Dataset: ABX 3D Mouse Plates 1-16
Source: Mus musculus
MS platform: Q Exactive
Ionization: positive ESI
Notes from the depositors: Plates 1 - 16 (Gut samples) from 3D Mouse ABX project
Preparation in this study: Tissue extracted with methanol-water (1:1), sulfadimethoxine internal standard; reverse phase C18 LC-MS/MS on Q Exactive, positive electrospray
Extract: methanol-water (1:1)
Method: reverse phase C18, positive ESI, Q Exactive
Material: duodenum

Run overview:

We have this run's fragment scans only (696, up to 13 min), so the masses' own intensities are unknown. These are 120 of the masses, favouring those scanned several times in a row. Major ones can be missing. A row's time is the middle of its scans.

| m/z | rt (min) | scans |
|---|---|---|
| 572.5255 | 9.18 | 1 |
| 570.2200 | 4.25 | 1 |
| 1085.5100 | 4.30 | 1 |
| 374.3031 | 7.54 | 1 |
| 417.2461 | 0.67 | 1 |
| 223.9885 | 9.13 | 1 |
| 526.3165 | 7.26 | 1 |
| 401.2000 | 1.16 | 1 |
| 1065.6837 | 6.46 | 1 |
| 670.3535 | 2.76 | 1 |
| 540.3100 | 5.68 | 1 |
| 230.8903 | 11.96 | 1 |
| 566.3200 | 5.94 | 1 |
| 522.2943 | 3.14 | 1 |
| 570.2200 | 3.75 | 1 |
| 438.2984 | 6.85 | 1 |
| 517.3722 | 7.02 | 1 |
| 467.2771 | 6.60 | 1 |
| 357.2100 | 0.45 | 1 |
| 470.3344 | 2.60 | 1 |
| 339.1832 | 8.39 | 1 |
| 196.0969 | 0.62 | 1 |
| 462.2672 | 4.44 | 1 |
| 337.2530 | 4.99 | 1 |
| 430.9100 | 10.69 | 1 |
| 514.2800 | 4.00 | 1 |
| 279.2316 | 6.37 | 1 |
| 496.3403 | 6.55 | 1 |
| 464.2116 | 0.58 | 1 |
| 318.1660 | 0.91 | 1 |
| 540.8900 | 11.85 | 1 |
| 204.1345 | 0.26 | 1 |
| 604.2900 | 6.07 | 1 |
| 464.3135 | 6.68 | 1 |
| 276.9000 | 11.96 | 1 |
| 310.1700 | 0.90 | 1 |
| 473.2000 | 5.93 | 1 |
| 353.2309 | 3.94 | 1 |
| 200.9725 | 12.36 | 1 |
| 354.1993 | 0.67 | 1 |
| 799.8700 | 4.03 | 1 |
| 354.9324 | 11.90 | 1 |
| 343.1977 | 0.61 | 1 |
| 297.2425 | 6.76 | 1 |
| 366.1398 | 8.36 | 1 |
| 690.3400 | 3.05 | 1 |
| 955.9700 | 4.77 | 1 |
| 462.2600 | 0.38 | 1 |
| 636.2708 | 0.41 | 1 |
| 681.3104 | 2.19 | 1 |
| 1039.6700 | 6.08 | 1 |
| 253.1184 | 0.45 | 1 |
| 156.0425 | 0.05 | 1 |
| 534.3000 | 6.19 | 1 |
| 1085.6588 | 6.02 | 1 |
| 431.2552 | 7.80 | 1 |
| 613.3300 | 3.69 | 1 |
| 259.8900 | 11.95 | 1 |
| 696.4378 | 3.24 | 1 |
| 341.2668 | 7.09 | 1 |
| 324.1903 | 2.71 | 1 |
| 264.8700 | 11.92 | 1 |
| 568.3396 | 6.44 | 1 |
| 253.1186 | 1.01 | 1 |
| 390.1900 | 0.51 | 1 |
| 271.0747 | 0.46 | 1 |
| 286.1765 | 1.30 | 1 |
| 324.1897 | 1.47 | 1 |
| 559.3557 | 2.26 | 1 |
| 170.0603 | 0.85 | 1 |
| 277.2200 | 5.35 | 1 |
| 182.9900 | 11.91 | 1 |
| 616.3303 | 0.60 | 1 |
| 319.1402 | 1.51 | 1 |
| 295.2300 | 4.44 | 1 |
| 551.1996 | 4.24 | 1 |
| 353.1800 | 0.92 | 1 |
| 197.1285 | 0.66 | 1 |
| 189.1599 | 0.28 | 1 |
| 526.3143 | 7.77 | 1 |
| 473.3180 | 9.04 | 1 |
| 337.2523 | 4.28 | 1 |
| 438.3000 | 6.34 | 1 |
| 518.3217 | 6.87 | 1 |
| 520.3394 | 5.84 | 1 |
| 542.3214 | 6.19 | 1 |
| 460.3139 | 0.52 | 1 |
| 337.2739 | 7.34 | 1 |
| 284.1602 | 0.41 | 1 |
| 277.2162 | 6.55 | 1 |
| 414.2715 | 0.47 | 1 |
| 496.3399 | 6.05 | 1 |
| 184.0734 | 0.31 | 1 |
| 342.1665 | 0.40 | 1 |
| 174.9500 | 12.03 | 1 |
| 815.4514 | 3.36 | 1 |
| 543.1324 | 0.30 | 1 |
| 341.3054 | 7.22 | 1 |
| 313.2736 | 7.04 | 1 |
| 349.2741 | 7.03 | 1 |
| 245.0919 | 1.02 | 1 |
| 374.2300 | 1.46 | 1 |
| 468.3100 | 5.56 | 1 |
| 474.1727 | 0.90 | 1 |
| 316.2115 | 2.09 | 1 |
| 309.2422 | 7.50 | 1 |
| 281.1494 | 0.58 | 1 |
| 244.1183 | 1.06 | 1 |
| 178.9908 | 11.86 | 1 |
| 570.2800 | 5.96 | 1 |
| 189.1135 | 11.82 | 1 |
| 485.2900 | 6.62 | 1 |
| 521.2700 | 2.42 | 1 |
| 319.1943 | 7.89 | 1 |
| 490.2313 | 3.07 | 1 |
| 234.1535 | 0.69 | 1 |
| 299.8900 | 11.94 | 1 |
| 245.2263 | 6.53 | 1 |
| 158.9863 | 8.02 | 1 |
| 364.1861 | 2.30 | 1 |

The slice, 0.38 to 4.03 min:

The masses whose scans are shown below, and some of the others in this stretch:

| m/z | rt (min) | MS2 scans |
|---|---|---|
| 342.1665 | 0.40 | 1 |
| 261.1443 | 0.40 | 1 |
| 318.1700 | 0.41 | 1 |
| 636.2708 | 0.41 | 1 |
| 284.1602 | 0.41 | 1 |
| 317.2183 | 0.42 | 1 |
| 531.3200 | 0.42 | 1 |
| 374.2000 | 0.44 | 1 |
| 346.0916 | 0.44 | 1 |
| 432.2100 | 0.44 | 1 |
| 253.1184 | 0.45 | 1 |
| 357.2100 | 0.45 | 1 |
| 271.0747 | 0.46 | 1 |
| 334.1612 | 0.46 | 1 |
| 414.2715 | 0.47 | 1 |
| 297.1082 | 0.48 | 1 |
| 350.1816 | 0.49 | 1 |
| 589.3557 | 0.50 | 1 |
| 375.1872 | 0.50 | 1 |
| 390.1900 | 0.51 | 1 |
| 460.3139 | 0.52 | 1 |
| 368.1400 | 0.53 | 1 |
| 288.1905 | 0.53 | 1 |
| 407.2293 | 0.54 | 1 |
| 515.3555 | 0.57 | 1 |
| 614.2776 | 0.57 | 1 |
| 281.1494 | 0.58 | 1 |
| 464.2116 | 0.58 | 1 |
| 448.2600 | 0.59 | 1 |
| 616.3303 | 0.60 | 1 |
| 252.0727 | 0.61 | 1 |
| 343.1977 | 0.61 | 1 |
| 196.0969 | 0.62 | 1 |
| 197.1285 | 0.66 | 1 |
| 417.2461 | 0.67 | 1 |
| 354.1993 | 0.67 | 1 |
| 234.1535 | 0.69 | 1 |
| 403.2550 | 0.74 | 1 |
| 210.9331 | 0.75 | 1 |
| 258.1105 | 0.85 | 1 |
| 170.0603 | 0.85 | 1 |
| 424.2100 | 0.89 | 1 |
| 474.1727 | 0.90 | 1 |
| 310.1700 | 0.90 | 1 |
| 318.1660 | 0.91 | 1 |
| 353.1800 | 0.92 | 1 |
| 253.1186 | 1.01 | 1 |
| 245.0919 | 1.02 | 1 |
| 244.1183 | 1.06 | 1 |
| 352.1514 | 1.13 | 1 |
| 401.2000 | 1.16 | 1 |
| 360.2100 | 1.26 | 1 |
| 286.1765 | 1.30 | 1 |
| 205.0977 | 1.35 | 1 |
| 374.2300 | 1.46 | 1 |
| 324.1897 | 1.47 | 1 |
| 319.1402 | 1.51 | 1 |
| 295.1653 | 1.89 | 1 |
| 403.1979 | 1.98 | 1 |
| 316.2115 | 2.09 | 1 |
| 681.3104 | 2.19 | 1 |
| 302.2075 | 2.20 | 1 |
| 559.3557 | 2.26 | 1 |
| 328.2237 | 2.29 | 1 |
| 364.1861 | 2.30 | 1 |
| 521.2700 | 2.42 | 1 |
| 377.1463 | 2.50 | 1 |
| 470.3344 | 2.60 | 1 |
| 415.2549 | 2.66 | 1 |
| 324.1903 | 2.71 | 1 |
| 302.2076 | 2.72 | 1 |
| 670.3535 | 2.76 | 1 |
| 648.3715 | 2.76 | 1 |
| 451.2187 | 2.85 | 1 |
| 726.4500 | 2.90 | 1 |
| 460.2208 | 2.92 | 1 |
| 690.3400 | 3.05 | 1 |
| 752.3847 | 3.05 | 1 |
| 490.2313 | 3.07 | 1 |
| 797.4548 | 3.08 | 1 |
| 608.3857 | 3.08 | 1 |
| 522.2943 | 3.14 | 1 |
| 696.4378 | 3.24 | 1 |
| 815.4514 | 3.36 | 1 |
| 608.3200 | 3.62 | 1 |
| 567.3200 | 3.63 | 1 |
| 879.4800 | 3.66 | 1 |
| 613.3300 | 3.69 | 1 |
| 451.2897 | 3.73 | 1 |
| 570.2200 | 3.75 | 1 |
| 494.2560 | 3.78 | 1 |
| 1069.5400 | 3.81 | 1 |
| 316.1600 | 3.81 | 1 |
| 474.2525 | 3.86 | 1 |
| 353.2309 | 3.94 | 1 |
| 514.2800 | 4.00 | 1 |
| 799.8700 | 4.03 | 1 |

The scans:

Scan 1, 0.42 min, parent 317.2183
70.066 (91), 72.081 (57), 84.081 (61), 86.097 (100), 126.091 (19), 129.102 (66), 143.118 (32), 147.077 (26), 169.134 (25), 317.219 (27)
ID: Likely formula C14H28N4O4 ([M+H]+, ion C14H29N4O4+). Class: Polypeptides.
Possible structures for C14H28N4O4 [M+H]+ (probability): leucylglycyllysine, CC(C)CC(N)C(=O)NCC(=O)NC(CCCCN)C(=O)O, p=0.09 | isoleucylglycyllysine, CCC(C)C(N)C(=O)NCC(=O)NC(CCCCN)C(=O)O, p=0.07 | glycylisoleucyllysine, CCC(C)C(NC(=O)CN)C(=O)NC(CCCCN)C(=O)O, p=0.04 | not listed, p=0.80
Annotated peaks: m/z 70.066 C4H8N+ | m/z 72.081 C4H10N+ | m/z 84.081 C5H10N+ | m/z 86.097 C5H12N+ | m/z 126.091 C7H12NO+ (loss of C7H17N3O3) | m/z 129.102 C6H13N2O+ (loss of C8H16N2O3) | m/z 143.118 C7H15N2O+ (loss of C7H14N2O3) | m/z 147.077 C5H11N2O3+ (loss of C9H18N2O) | m/z 169.134 C9H17N2O+ (loss of C5H12N2O3) | m/z 317.219 C14H29N4O4+ precursor

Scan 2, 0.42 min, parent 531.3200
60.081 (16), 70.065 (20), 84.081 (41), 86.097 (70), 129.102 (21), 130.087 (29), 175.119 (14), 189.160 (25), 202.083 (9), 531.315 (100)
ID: Low-mass fragments fit 130.087 C6H12NO2+, 129.102 C6H13N2O+, 86.097 C5H12N+, 84.081 C5H10N+, 70.065 C4H8N+, 60.081 C3H10N+. Possible markers: 86.097 (leucine or isoleucine immonium), 84.081 (lysine or pipecolate immonium), 70.065 (proline immonium). No formula scored well. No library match.

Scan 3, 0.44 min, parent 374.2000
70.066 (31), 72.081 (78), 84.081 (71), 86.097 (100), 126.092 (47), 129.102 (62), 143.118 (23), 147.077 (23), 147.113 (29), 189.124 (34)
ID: Low-mass fragments fit 147.113 C6H15N2O2+, 147.077 C5H11N2O3+, 143.118 C7H15N2O+, 129.102 C6H13N2O+, 126.092 C7H12NO+, 86.097 C5H12N+, 84.081 C5H10N+, 72.081 C4H10N+, 70.066 C4H8N+. Possible markers: 86.097 (leucine or isoleucine immonium), 84.081 (lysine or pipecolate immonium), 70.066 (proline immonium). No formula scored well. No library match.

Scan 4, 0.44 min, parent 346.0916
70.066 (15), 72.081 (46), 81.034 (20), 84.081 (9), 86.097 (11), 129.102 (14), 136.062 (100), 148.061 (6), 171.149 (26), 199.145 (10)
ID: [M+H]+ of C11H16N5O6P; a weak lead is COP(=O)(O)OCC1OC(n2cnc3c(N)ncnc32)CC1O or something close to it. Class: Purine nucleotides.
Possible structures for C11H16N5O6P [M+H]+ (probability): COP(=O)(O)OCC1OC(n2cnc3c(N)ncnc32)CC1O, p=0.13 | COC1CC(n2cnc3c(N)ncnc32)OC1COP(=O)(O)O, p=0.13 | not listed, p=0.74
Annotated peaks: m/z 70.066 C4H8N+ | m/z 72.081 C4H10N+ | m/z 81.034 C5H5O+ | m/z 84.081 C5H10N+ | m/z 86.097 C5H12N+ | m/z 129.102 C6H13N2O+ | m/z 136.062 C5H6N5+

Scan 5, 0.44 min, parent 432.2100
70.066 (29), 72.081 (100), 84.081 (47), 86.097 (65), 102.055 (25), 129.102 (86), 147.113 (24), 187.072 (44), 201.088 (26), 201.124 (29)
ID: Likely formula C17H29N5O8 ([M+H]+, ion C17H30N5O8+). Class: Carboxylic acids and derivatives. This scan alone may not settle the call.
Possible structures for C17H29N5O8 [M+H]+ (probability): CC(NC(=O)C(CCC(N)=O)NC(=O)C(N)CC(=O)O)C(=O)NC(C(=O)O)C(C)C (in silico), p=0.15 | not listed, p=0.85
Annotated peaks: m/z 70.066 C4H8N+ | m/z 72.081 C4H10N+ | m/z 84.081 C5H10N+ | m/z 86.097 C5H12N+ | m/z 102.055 C4H8NO2+ | m/z 129.102 C6H13N2O+ | m/z 147.113 C6H15N2O2+ | m/z 187.072 C7H11N2O4+ | m/z 201.088 C8H13N2O4+ | m/z 201.124 C9H17N2O3+

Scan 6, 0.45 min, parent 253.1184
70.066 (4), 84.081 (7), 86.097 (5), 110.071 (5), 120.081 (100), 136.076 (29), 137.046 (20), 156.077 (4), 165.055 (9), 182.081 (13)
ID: [M+H]+ of C12H16N2O4; a weak lead is H-Phe-Ser-OH, NC(Cc1ccccc1)C(=O)NC(CO)C(=O)O or something close to it.
Possible structures for C12H16N2O4 [M+H]+ (probability): H-Phe-Ser-OH, NC(Cc1ccccc1)C(=O)NC(CO)C(=O)O, p=0.40 | CC(N)C(=O)NC(Cc1ccc(O)cc1)C(=O)O, p=0.07 | not listed, p=0.53
Annotated peaks: m/z 70.066 C4H8N+ (loss of C8H9NO4) | m/z 84.081 C5H10N+ (loss of C7H7NO4) | m/z 86.097 C5H12N+ (loss of C7H5NO4) | m/z 120.081 C8H10N+ (loss of C4H7NO4) | m/z 136.076 C8H10NO+ (loss of C4H7NO3) | m/z 165.055 C9H9O3+ (loss of C3H8N2O) | m/z 182.081 C9H12NO3+ (loss of C3H5NO)

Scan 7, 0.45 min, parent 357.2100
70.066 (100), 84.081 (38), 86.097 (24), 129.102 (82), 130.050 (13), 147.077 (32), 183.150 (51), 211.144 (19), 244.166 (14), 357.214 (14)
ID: Low-mass fragments fit 147.077 C5H11N2O3+, 130.050 C5H8NO3+, 129.102 C6H13N2O+, 86.097 C5H12N+, 84.081 C5H10N+, 70.066 C4H8N+. Possible markers: 86.097 (leucine or isoleucine immonium), 84.081 (lysine or pipecolate immonium), 70.066 (proline immonium). No formula scored well. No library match.

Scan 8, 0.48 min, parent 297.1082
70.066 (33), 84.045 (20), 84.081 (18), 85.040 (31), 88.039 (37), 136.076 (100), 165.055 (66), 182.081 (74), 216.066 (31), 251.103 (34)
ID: [M+H]+ of C13H16N2O6; probably Aspartyltyrosine, NC(CC(=O)O)C(=O)NC(Cc1ccc(O)cc1)C(=O)O or a near isomer.
Annotated peaks: m/z 70.066 C4H8N+ | m/z 84.045 C4H6NO+ | m/z 84.081 C5H10N+ | m/z 85.040 C3H5N2O+ | m/z 88.039 C3H6NO2+ | m/z 136.076 C8H10NO+ (loss of C5H7NO5) | m/z 165.055 C9H9O3+ (loss of C4H8N2O3) | m/z 182.081 C9H12NO3+ (loss of C4H5NO3) | m/z 216.066 C12H10NO3+ | m/z 251.103 C12H15N2O4+ (loss of CH2O2)

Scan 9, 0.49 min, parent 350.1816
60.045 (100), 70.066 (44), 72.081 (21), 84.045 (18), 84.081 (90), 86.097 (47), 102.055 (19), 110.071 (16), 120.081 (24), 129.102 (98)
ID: Low-mass fragments fit 129.102 C6H13N2O+, 120.081 C8H10N+, 110.071 C5H8N3+, 102.055 C4H8NO2+, 86.097 C5H12N+, 84.081 C5H10N+, 84.045 C4H6NO+, 72.081 C4H10N+, 70.066 C4H8N+, 60.045 C2H6NO+. Possible markers: 120.081 (phenylalanine immonium), 110.071 (histidine immonium), 86.097 (leucine or isoleucine immonium). No formula scored well. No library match.

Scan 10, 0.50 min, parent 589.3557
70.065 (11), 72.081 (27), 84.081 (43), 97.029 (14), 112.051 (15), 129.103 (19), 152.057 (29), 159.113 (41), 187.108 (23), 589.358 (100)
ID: Best ion formula, uncertain: C26H49N6O9+. Another ion of the same compound would help confirm this.
Annotated peaks: m/z 70.065 C4H8N+ | m/z 72.081 C4H10N+ | m/z 84.081 C5H10N+ | m/z 97.029 C5H5O2+ | m/z 112.051 C4H6N3O+ | m/z 129.103 C6H13N2O+ | m/z 152.057 C5H6N5O+ | m/z 159.113 C7H15N2O2+ | m/z 187.108 C8H15N2O3+ | m/z 589.358 C26H49N6O9+ precursor

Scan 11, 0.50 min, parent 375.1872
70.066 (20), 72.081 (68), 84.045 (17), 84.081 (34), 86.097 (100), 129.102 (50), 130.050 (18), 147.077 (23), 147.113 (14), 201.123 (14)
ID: [M+H]+ of C15H26N4O7; a weak lead is Asp-Leu-Gln, CC(C)CC(NC(=O)C(N)CC(=O)O)C(=O)NC(CCC(N)=O)C(=O)O or something close to it.
Annotated peaks: m/z 70.066 C4H8N+ | m/z 72.081 C4H10N+ | m/z 84.045 C4H6NO+ | m/z 84.081 C5H10N+ | m/z 86.097 C5H12N+ | m/z 129.102 C6H13N2O+ | m/z 130.050 C5H8NO3+ | m/z 147.077 C5H11N2O3+ | m/z 147.113 C6H15N2O2+ | m/z 201.123 C9H17N2O3+ (loss of C6H10N2O4)

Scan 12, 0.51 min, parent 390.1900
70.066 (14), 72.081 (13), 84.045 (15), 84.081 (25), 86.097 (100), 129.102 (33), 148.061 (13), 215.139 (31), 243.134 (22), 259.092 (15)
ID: Low-mass fragments fit 148.061 C5H10NO4+, 129.102 C6H13N2O+, 86.097 C5H12N+, 84.081 C5H10N+, 84.045 C4H6NO+, 72.081 C4H10N+, 70.066 C4H8N+. Possible markers: 86.097 (leucine or isoleucine immonium), 84.081 (lysine or pipecolate immonium), 84.045 (glutamate or glutamine fragment). No formula scored well. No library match.

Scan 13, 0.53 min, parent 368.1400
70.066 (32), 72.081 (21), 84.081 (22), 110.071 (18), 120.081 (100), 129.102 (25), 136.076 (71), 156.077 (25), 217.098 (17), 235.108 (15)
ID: Low-mass fragments fit 156.077 C6H10N3O2+, 136.076 C8H10NO+, 129.102 C6H13N2O+, 120.081 C8H10N+, 110.071 C5H8N3+, 84.081 C5H10N+, 72.081 C4H10N+, 70.066 C4H8N+. Possible markers: 136.076 (tyrosine immonium), 120.081 (phenylalanine immonium), 110.071 (histidine immonium). No formula scored well. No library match.

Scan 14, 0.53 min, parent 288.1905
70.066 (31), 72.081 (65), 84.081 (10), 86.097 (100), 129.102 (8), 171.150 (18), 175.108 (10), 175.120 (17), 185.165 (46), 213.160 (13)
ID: [M+H]+ of C13H25N3O4; a weak lead is Ile-Val-Gly, CCC(C)C(N)C(=O)NC(C(=O)NCC(=O)O)C(C)C or something close to it. Class: Polypeptides.
Possible structures for C13H25N3O4 [M+H]+ (probability): Ile-Val-Gly, CCC(C)C(N)C(=O)NC(C(=O)NCC(=O)O)C(C)C, p=0.43 | Val-Ile-Gly, CCC(C)C(NC(=O)C(N)C(C)C)C(=O)NCC(=O)O, p=0.04 | not listed, p=0.53
Annotated peaks: m/z 70.066 C4H8N+ | m/z 72.081 C4H10N+ | m/z 84.081 C5H10N+ | m/z 86.097 C5H12N+ | m/z 129.102 C6H13N2O+ (loss of C7H13NO3) | m/z 171.150 C9H19N2O+ (loss of C4H7NO3) | m/z 175.108 C7H15N2O3+ (loss of C6H11NO) | m/z 185.165 C10H21N2O+ (loss of C3H5NO3) | m/z 213.160 C11H21N2O2+ (loss of C2H5NO2)

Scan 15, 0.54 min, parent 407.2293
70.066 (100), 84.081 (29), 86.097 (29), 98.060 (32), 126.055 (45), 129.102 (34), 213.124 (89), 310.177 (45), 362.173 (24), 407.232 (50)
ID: Likely formula C20H30N4O5 ([M+H]+, ion C20H31N4O5+).
Possible structures for C20H30N4O5 [M+H]+ (probability): O=C(O)C1CCCN1C(=O)C1CCCN1C(=O)C1CCCN1C(=O)C1CCCN1 (in silico), p=0.22 | not listed, p=0.78
Annotated peaks: m/z 70.066 C4H8N+ | m/z 84.081 C5H10N+ | m/z 86.097 C5H12N+ | m/z 98.060 C5H8NO+ | m/z 126.055 C6H8NO2+ | m/z 129.102 C6H13N2O+ | m/z 213.124 C10H17N2O3+ (loss of C10H14N2O2) | m/z 310.177 C15H24N3O4+ (loss of C5H7NO) | m/z 407.232 C20H31N4O5+ precursor

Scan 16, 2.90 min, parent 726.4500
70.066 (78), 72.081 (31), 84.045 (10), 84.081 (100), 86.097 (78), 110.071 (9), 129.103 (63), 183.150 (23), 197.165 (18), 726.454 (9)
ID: Low-mass fragments fit 129.103 C6H13N2O+, 110.071 C5H8N3+, 86.097 C5H12N+, 84.081 C5H10N+, 84.045 C4H6NO+, 72.081 C4H10N+, 70.066 C4H8N+. Possible markers: 86.097 (leucine or isoleucine immonium), 84.081 (lysine or pipecolate immonium), 70.066 (proline immonium). No formula scored well. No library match.

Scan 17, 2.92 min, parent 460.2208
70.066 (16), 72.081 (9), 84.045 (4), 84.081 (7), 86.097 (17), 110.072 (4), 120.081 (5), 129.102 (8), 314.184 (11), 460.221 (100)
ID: Likely formula C25H31N3O4 ([M+Na]+, ion C25H31N3NaO4+).
Possible structures for C25H31N3O4 [M+Na]+ (probability): Dicoumaroyl Spermidine, O=C(C=Cc1ccc(O)cc1)NCCCCNCCCNC(=O)C=Cc1ccc(O)cc1, p=0.14 | O=C1CC(c2ccc(O)cc2)NCCCN(C(=O)C=Cc2ccc(O)cc2)CCCCN1, p=0.13 | Lunarine, O=C1CCC23C=CC(=O)NCCCCNCCCNC(=O)C=Cc4ccc(c2c4)OC3C1, p=0.08 | not listed, p=0.65
Annotated peaks: m/z 70.066 C4H8N+ | m/z 72.081 C4H10N+ | m/z 84.045 C4H6NO+ | m/z 84.081 C5H10N+ | m/z 86.097 C5H12N+ | m/z 110.072 C5H8N3+ | m/z 120.081 C8H10N+ | m/z 129.102 C6H13N2O+ | m/z 314.184 C16H25N3NaO2+ (loss of C9H6O2) | m/z 460.221 C25H31N3NaO4+ precursor

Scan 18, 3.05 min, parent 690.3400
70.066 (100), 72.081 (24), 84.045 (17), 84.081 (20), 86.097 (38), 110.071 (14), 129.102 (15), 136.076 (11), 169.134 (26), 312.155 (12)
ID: Low-mass fragments fit 169.134 C9H17N2O+, 136.076 C8H10NO+, 129.102 C6H13N2O+, 110.071 C5H8N3+, 86.097 C5H12N+, 84.081 C5H10N+, 84.045 C4H6NO+, 72.081 C4H10N+, 70.066 C4H8N+. Possible markers: 86.097 (leucine or isoleucine immonium), 84.081 (lysine or pipecolate immonium), 84.045 (glutamate or glutamine fragment). No formula scored well. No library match.

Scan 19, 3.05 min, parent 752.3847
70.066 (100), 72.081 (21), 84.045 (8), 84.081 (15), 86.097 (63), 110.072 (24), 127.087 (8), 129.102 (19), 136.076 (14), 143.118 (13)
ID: Low-mass fragments fit 143.118 C7H15N2O+, 136.076 C8H10NO+, 129.102 C6H13N2O+, 127.087 C6H11N2O+, 110.072 C5H8N3+, 86.097 C5H12N+, 84.081 C5H10N+, 84.045 C4H6NO+, 72.081 C4H10N+, 70.066 C4H8N+. Possible markers: 110.072 (histidine immonium), 86.097 (leucine or isoleucine immonium), 70.066 (proline immonium). No formula scored well. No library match.

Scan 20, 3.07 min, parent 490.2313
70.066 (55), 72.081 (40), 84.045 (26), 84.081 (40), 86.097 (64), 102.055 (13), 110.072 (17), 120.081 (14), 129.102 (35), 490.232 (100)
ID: [M+Na]+ of C26H33N3O5; a weak lead is COc1cc(C=CC(=O)N(CCCCN)CCCNC(=O)C=Cc2ccc(O)cc2)ccc1O or something close to it. Another ion of the same compound would help confirm this.
Annotated peaks: m/z 70.066 C4H8N+ | m/z 72.081 C4H10N+ | m/z 84.045 C4H6NO+ | m/z 84.081 C5H10N+ | m/z 86.097 C5H12N+ | m/z 102.055 C4H8NO2+ | m/z 110.072 C5H8N3+ | m/z 120.081 C8H10N+ | m/z 129.102 C6H13N2O+ | m/z 490.232 C26H33N3NaO5+ precursor

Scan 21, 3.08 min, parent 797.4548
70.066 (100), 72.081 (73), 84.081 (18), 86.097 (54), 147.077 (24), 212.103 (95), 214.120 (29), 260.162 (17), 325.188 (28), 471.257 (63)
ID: Likely formula C35H60N10O11 ([M+H]+, ion C35H61N10O11+).
Annotated peaks: m/z 70.066 C4H8N+ | m/z 72.081 C4H10N+ | m/z 84.081 C5H10N+ | m/z 86.097 C5H12N+ | m/z 147.077 C5H11N2O3+ | m/z 212.103 C9H14N3O3+ | m/z 214.120 C9H16N3O3+

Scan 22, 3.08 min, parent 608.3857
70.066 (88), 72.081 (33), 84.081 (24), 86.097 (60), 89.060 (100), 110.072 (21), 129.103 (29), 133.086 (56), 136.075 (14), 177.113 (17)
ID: Best ion formula, uncertain: C26H58NO14+.
Annotated peaks: m/z 89.060 C4H9O2+ | m/z 133.086 C6H13O3+ | m/z 177.113 C8H17O4+

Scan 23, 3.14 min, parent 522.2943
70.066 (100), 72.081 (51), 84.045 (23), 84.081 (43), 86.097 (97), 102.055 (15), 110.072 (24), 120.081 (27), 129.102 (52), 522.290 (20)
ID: Likely formula C25H39N5O7 ([M+H]+, ion C25H40N5O7+).
Annotated peaks: m/z 70.066 C4H8N+ | m/z 72.081 C4H10N+ | m/z 84.045 C4H6NO+ | m/z 84.081 C5H10N+ | m/z 86.097 C5H12N+ | m/z 102.055 C4H8NO2+ | m/z 110.072 C5H8N3+ | m/z 120.081 C8H10N+ | m/z 129.102 C6H13N2O+ | m/z 522.290 C25H40N5O7+ precursor

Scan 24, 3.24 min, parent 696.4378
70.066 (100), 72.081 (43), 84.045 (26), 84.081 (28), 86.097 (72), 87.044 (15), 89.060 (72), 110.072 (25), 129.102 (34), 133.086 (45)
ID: Best ion formula, uncertain: C30H66NO16+.
Annotated peaks: m/z 87.044 C4H7O2+ | m/z 89.060 C4H9O2+ | m/z 133.086 C6H13O3+

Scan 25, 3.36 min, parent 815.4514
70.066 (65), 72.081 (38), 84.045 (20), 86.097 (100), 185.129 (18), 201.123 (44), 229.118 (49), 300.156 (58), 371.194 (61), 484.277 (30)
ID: Low-mass fragments fit 86.097 C5H12N+, 84.045 C4H6NO+, 72.081 C4H10N+, 70.066 C4H8N+. Possible markers: 86.097 (leucine or isoleucine immonium), 84.045 (glutamate or glutamine fragment), 70.066 (proline immonium). No formula scored well. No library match.

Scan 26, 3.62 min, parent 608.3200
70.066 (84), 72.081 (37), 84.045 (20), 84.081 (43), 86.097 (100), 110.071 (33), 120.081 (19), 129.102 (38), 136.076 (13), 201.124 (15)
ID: Low-mass fragments fit 136.076 C8H10NO+, 129.102 C6H13N2O+, 120.081 C8H10N+, 110.071 C5H8N3+, 86.097 C5H12N+, 84.081 C5H10N+, 84.045 C4H6NO+, 72.081 C4H10N+, 70.066 C4H8N+. Possible markers: 120.081 (phenylalanine immonium), 110.071 (histidine immonium), 86.097 (leucine or isoleucine immonium). No formula scored well. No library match.

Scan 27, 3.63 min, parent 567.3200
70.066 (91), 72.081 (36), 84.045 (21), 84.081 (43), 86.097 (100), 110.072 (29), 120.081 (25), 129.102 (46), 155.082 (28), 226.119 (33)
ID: Low-mass fragments fit 155.082 C7H11N2O2+, 129.102 C6H13N2O+, 120.081 C8H10N+, 110.072 C5H8N3+, 86.097 C5H12N+, 84.081 C5H10N+, 84.045 C4H6NO+, 72.081 C4H10N+, 70.066 C4H8N+. Possible markers: 120.081 (phenylalanine immonium), 110.072 (histidine immonium), 86.097 (leucine or isoleucine immonium). No formula scored well. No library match.

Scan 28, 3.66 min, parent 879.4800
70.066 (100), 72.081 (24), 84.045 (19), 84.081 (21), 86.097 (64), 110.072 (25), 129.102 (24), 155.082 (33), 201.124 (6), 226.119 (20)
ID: Low-mass fragments fit 155.082 C7H11N2O2+, 129.102 C6H13N2O+, 110.072 C5H8N3+, 86.097 C5H12N+, 84.081 C5H10N+, 84.045 C4H6NO+, 72.081 C4H10N+, 70.066 C4H8N+. Possible markers: 110.072 (histidine immonium), 86.097 (leucine or isoleucine immonium), 84.081 (lysine or pipecolate immonium). No formula scored well. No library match.

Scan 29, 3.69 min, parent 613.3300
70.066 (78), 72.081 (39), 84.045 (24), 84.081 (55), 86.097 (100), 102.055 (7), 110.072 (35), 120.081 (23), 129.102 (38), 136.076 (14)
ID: Low-mass fragments fit 136.076 C8H10NO+, 129.102 C6H13N2O+, 120.081 C8H10N+, 110.072 C5H8N3+, 102.055 C4H8NO2+, 86.097 C5H12N+, 84.081 C5H10N+, 84.045 C4H6NO+, 72.081 C4H10N+, 70.066 C4H8N+. Possible markers: 120.081 (phenylalanine immonium), 110.072 (histidine immonium), 86.097 (leucine or isoleucine immonium). No formula scored well. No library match.

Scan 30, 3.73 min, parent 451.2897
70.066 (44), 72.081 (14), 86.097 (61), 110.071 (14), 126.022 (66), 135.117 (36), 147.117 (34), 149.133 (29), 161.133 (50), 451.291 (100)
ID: Low-mass fragments fit 161.133 C12H17+, 149.133 C11H17+, 147.117 C11H15+, 135.117 C10H15+, 110.071 C5H8N3+, 86.097 C5H12N+, 72.081 C4H10N+, 70.066 C4H8N+. Possible markers: 110.071 (histidine immonium), 86.097 (leucine or isoleucine immonium), 70.066 (proline immonium). No formula scored well. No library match.

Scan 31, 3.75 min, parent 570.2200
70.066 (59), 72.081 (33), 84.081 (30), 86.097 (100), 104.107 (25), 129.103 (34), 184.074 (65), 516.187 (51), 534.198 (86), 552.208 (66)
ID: Precursor loses H2O to 552.208, 2 H2O to 534.198, 3 H2O to 516.187. Low-mass fragments fit 129.103 C6H13N2O+, 104.107 C5H14NO+, 86.097 C5H12N+, 84.081 C5H10N+, 72.081 C4H10N+, 70.066 C4H8N+. Possible markers: 104.107 (choline), 84.081 (lysine or pipecolate immonium), 70.066 (proline immonium). Formula candidates: C27H32N5O9+, score 0.26. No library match.

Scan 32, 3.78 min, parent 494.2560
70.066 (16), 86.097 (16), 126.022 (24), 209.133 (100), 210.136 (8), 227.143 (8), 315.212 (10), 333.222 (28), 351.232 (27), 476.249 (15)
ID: Best ion formula, uncertain: C26H40NO6S+.
Annotated peaks: m/z 70.066 C4H8N+ | m/z 86.097 C5H12N+ | m/z 126.022 C2H8NO3S+ | m/z 209.133 C16H17+ | m/z 227.143 C16H19O+ | m/z 315.212 C24H27+ | m/z 333.222 C24H29O+ | m/z 351.232 C24H31O2+

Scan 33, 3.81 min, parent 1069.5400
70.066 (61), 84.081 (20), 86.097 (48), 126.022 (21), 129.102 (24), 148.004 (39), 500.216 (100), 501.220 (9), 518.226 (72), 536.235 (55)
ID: Low-mass fragments fit 129.102 C6H13N2O+, 86.097 C5H12N+, 84.081 C5H10N+, 70.066 C4H8N+. Possible markers: 86.097 (leucine or isoleucine immonium), 84.081 (lysine or pipecolate immonium), 70.066 (proline immonium). No formula scored well. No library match.

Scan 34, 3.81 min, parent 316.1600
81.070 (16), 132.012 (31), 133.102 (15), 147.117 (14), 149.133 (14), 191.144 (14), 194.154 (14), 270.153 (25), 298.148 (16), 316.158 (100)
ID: Best ion formula, uncertain: C15H26NO4S+.
Annotated peaks: m/z 81.070 C6H9+ | m/z 132.012 C4H6NO2S+ (loss of C11H20O2) | m/z 133.102 C10H13+ (loss of C5H13NO4S) | m/z 147.117 C11H15+ (loss of C4H11NO4S) | m/z 149.133 C11H17+ (loss of C4H9NO4S) | m/z 191.144 C13H19O+ (loss of C2H7NO3S) | m/z 194.154 C12H20NO+ (loss of C3H6O3S) | m/z 270.153 C14H24NO2S+ (loss of CH2O2) | m/z 298.148 C15H24NO3S+ (loss of H2O) | m/z 316.158 C15H26NO4S+ precursor

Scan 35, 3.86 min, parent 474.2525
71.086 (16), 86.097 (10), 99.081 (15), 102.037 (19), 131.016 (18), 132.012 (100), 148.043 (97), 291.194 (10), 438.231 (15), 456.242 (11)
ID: Likely formula C23H39NO7S ([M+H]+, ion C23H40NO7S+).
Annotated peaks: m/z 71.086 C5H11+ | m/z 86.097 C5H12N+ | m/z 99.081 C6H11O+ | m/z 102.037 C4H8NS+ | m/z 131.016 C5H7O2S+ | m/z 132.012 C4H6NO2S+ | m/z 148.043 C5H10NO2S+ | m/z 438.231 C23H36NO5S+ (loss of 2 H2O) | m/z 456.242 C23H38NO6S+ (loss of H2O)

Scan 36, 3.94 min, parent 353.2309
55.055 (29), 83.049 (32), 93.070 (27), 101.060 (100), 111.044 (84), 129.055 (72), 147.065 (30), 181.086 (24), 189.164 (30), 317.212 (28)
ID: [M+H]+ of C20H32O5; a weak lead is PGI2, CCCCCC(O)C=CC1C(O)CC2OC(=CCCCC(=O)O)CC21 or something close to it.
Annotated peaks: m/z 55.055 C4H7+ | m/z 83.049 C5H7O+ | m/z 93.070 C7H9+ | m/z 101.060 C5H9O2+ | m/z 111.044 C6H7O2+ | m/z 129.055 C6H9O3+ | m/z 147.065 C6H11O4+ | m/z 181.086 C10H13O3+ (loss of C10H20O2) | m/z 189.164 C14H21+ (loss of C6H12O5) | m/z 317.212 C20H29O3+ (loss of 2 H2O)

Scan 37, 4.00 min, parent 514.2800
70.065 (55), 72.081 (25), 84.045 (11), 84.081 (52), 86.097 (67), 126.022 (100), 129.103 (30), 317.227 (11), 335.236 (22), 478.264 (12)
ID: Low-mass fragments fit 129.103 C6H13N2O+, 86.097 C5H12N+, 84.081 C5H10N+, 84.045 C4H6NO+, 72.081 C4H10N+, 70.065 C4H8N+. Possible markers: 86.097 (leucine or isoleucine immonium), 84.081 (lysine or pipecolate immonium), 70.065 (proline immonium). No formula scored well. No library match.

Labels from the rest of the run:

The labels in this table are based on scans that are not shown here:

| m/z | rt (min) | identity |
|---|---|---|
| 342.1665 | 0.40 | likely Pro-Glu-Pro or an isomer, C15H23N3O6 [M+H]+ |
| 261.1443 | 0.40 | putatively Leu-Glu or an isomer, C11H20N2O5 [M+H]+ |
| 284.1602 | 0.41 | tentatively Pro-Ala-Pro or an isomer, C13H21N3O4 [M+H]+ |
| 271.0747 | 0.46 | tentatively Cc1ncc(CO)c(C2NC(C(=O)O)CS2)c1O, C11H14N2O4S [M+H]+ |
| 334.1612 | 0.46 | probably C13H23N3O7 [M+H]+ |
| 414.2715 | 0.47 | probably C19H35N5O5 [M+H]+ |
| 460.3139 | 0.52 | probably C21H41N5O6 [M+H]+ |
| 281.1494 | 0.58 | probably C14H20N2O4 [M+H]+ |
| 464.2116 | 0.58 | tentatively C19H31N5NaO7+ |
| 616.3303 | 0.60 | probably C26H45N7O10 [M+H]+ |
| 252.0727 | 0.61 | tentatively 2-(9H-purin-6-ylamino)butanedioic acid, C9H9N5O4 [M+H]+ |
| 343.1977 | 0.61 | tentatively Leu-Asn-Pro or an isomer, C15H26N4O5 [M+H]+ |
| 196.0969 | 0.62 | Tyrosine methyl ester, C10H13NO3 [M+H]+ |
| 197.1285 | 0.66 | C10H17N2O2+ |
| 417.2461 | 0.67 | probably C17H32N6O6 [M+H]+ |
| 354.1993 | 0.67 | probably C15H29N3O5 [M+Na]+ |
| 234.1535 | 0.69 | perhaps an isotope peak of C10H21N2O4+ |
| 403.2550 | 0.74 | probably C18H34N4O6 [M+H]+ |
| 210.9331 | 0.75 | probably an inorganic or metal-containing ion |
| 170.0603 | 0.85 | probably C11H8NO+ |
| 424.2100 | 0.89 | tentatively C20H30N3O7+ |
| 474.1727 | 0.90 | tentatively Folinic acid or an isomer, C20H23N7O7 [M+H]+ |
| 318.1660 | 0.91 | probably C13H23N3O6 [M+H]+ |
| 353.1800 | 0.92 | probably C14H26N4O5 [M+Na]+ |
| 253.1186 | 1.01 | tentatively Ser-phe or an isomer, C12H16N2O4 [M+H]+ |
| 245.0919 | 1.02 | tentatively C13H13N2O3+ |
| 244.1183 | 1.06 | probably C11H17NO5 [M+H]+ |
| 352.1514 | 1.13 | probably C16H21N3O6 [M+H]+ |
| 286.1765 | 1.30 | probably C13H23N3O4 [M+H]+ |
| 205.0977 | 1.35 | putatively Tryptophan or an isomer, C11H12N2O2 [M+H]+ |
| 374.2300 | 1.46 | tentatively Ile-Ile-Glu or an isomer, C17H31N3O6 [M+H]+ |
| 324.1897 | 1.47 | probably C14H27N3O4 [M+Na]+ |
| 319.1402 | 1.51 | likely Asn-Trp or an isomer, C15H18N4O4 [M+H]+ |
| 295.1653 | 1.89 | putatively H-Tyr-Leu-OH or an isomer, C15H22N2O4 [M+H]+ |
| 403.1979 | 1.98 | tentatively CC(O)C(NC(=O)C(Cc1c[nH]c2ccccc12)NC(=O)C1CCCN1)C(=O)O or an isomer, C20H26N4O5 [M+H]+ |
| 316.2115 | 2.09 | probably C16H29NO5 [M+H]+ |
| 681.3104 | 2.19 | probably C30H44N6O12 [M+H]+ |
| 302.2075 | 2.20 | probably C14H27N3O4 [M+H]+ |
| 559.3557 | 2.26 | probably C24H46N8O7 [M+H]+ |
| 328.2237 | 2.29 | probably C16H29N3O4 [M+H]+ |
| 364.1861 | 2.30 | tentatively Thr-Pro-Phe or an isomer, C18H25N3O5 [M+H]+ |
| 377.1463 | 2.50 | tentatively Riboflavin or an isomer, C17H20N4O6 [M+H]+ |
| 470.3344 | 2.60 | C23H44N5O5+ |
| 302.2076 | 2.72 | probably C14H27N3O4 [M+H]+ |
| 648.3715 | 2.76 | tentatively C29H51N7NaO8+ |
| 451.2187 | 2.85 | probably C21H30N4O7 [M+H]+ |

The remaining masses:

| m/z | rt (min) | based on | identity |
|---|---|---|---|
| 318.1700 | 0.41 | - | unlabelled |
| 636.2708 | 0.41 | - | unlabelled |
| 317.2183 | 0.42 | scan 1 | probably C14H28N4O4 [M+H]+ |
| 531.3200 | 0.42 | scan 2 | unlabelled |
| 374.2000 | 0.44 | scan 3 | unlabelled |
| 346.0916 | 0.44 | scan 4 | tentatively COP(=O)(O)OCC1OC(n2cnc3c(N)ncnc32)CC1O or an isomer, C11H16N5O6P [M+H]+ |
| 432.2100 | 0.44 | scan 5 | probably C17H29N5O8 [M+H]+ |
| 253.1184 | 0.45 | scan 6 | tentatively H-Phe-Ser-OH or an isomer, C12H16N2O4 [M+H]+ |
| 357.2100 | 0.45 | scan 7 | unlabelled |
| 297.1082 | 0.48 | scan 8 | likely Aspartyltyrosine or an isomer, C13H16N2O6 [M+H]+ |
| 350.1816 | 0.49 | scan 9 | unlabelled |
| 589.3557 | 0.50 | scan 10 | tentatively C26H49N6O9+ |
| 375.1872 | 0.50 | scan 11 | tentatively Asp-Leu-Gln or an isomer, C15H26N4O7 [M+H]+ |
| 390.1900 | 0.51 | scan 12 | unlabelled |
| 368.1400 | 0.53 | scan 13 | unlabelled |
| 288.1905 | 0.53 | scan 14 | tentatively Ile-Val-Gly or an isomer, C13H25N3O4 [M+H]+ |
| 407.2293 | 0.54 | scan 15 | probably C20H30N4O5 [M+H]+ |
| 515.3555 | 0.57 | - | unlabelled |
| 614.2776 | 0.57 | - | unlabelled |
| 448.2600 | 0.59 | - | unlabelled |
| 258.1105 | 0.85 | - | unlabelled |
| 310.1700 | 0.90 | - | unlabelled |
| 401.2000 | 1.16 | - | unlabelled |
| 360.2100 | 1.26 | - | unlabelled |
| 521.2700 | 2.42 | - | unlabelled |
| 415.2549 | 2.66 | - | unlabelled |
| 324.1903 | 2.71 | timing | probably [M+Na]+ of the molecule that gives 302.2076 (C14H27N3O4) |
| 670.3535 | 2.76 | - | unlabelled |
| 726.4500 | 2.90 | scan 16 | unlabelled |
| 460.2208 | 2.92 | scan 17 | probably C25H31N3O4 [M+Na]+ |
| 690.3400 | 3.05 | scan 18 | unlabelled |
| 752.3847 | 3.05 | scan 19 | unlabelled |
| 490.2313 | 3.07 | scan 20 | tentatively COc1cc(C=CC(=O)N(CCCCN)CCCNC(=O)C=Cc2ccc(O)cc2)ccc1O or an isomer, C26H33N3O5 [M+Na]+ |
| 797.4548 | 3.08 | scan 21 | probably C35H60N10O11 [M+H]+ |
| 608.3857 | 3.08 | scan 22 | tentatively C26H58NO14+ |
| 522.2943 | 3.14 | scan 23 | probably C25H39N5O7 [M+H]+ |
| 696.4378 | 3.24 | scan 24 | tentatively C30H66NO16+ |
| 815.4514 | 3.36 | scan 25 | unlabelled |
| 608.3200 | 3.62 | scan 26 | unlabelled |
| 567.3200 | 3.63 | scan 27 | unlabelled |
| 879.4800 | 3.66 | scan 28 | unlabelled |
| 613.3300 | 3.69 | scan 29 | unlabelled |
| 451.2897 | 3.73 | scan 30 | unlabelled |
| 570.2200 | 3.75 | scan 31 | unlabelled |
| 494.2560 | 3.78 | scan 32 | tentatively C26H40NO6S+ |
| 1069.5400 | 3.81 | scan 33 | unlabelled |
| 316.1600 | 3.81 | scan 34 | tentatively C15H26NO4S+ |
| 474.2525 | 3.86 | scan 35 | probably C23H39NO7S [M+H]+ |
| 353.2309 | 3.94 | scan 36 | tentatively PGI2 or an isomer, C20H32O5 [M+H]+ |
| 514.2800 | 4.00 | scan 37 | unlabelled |
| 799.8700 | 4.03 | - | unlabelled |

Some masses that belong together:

- At 2.72 min, 2 masses probably come from one molecule, C14H27N3O4: 302.2076 [M+H]+ and 324.1903 [M+Na]+.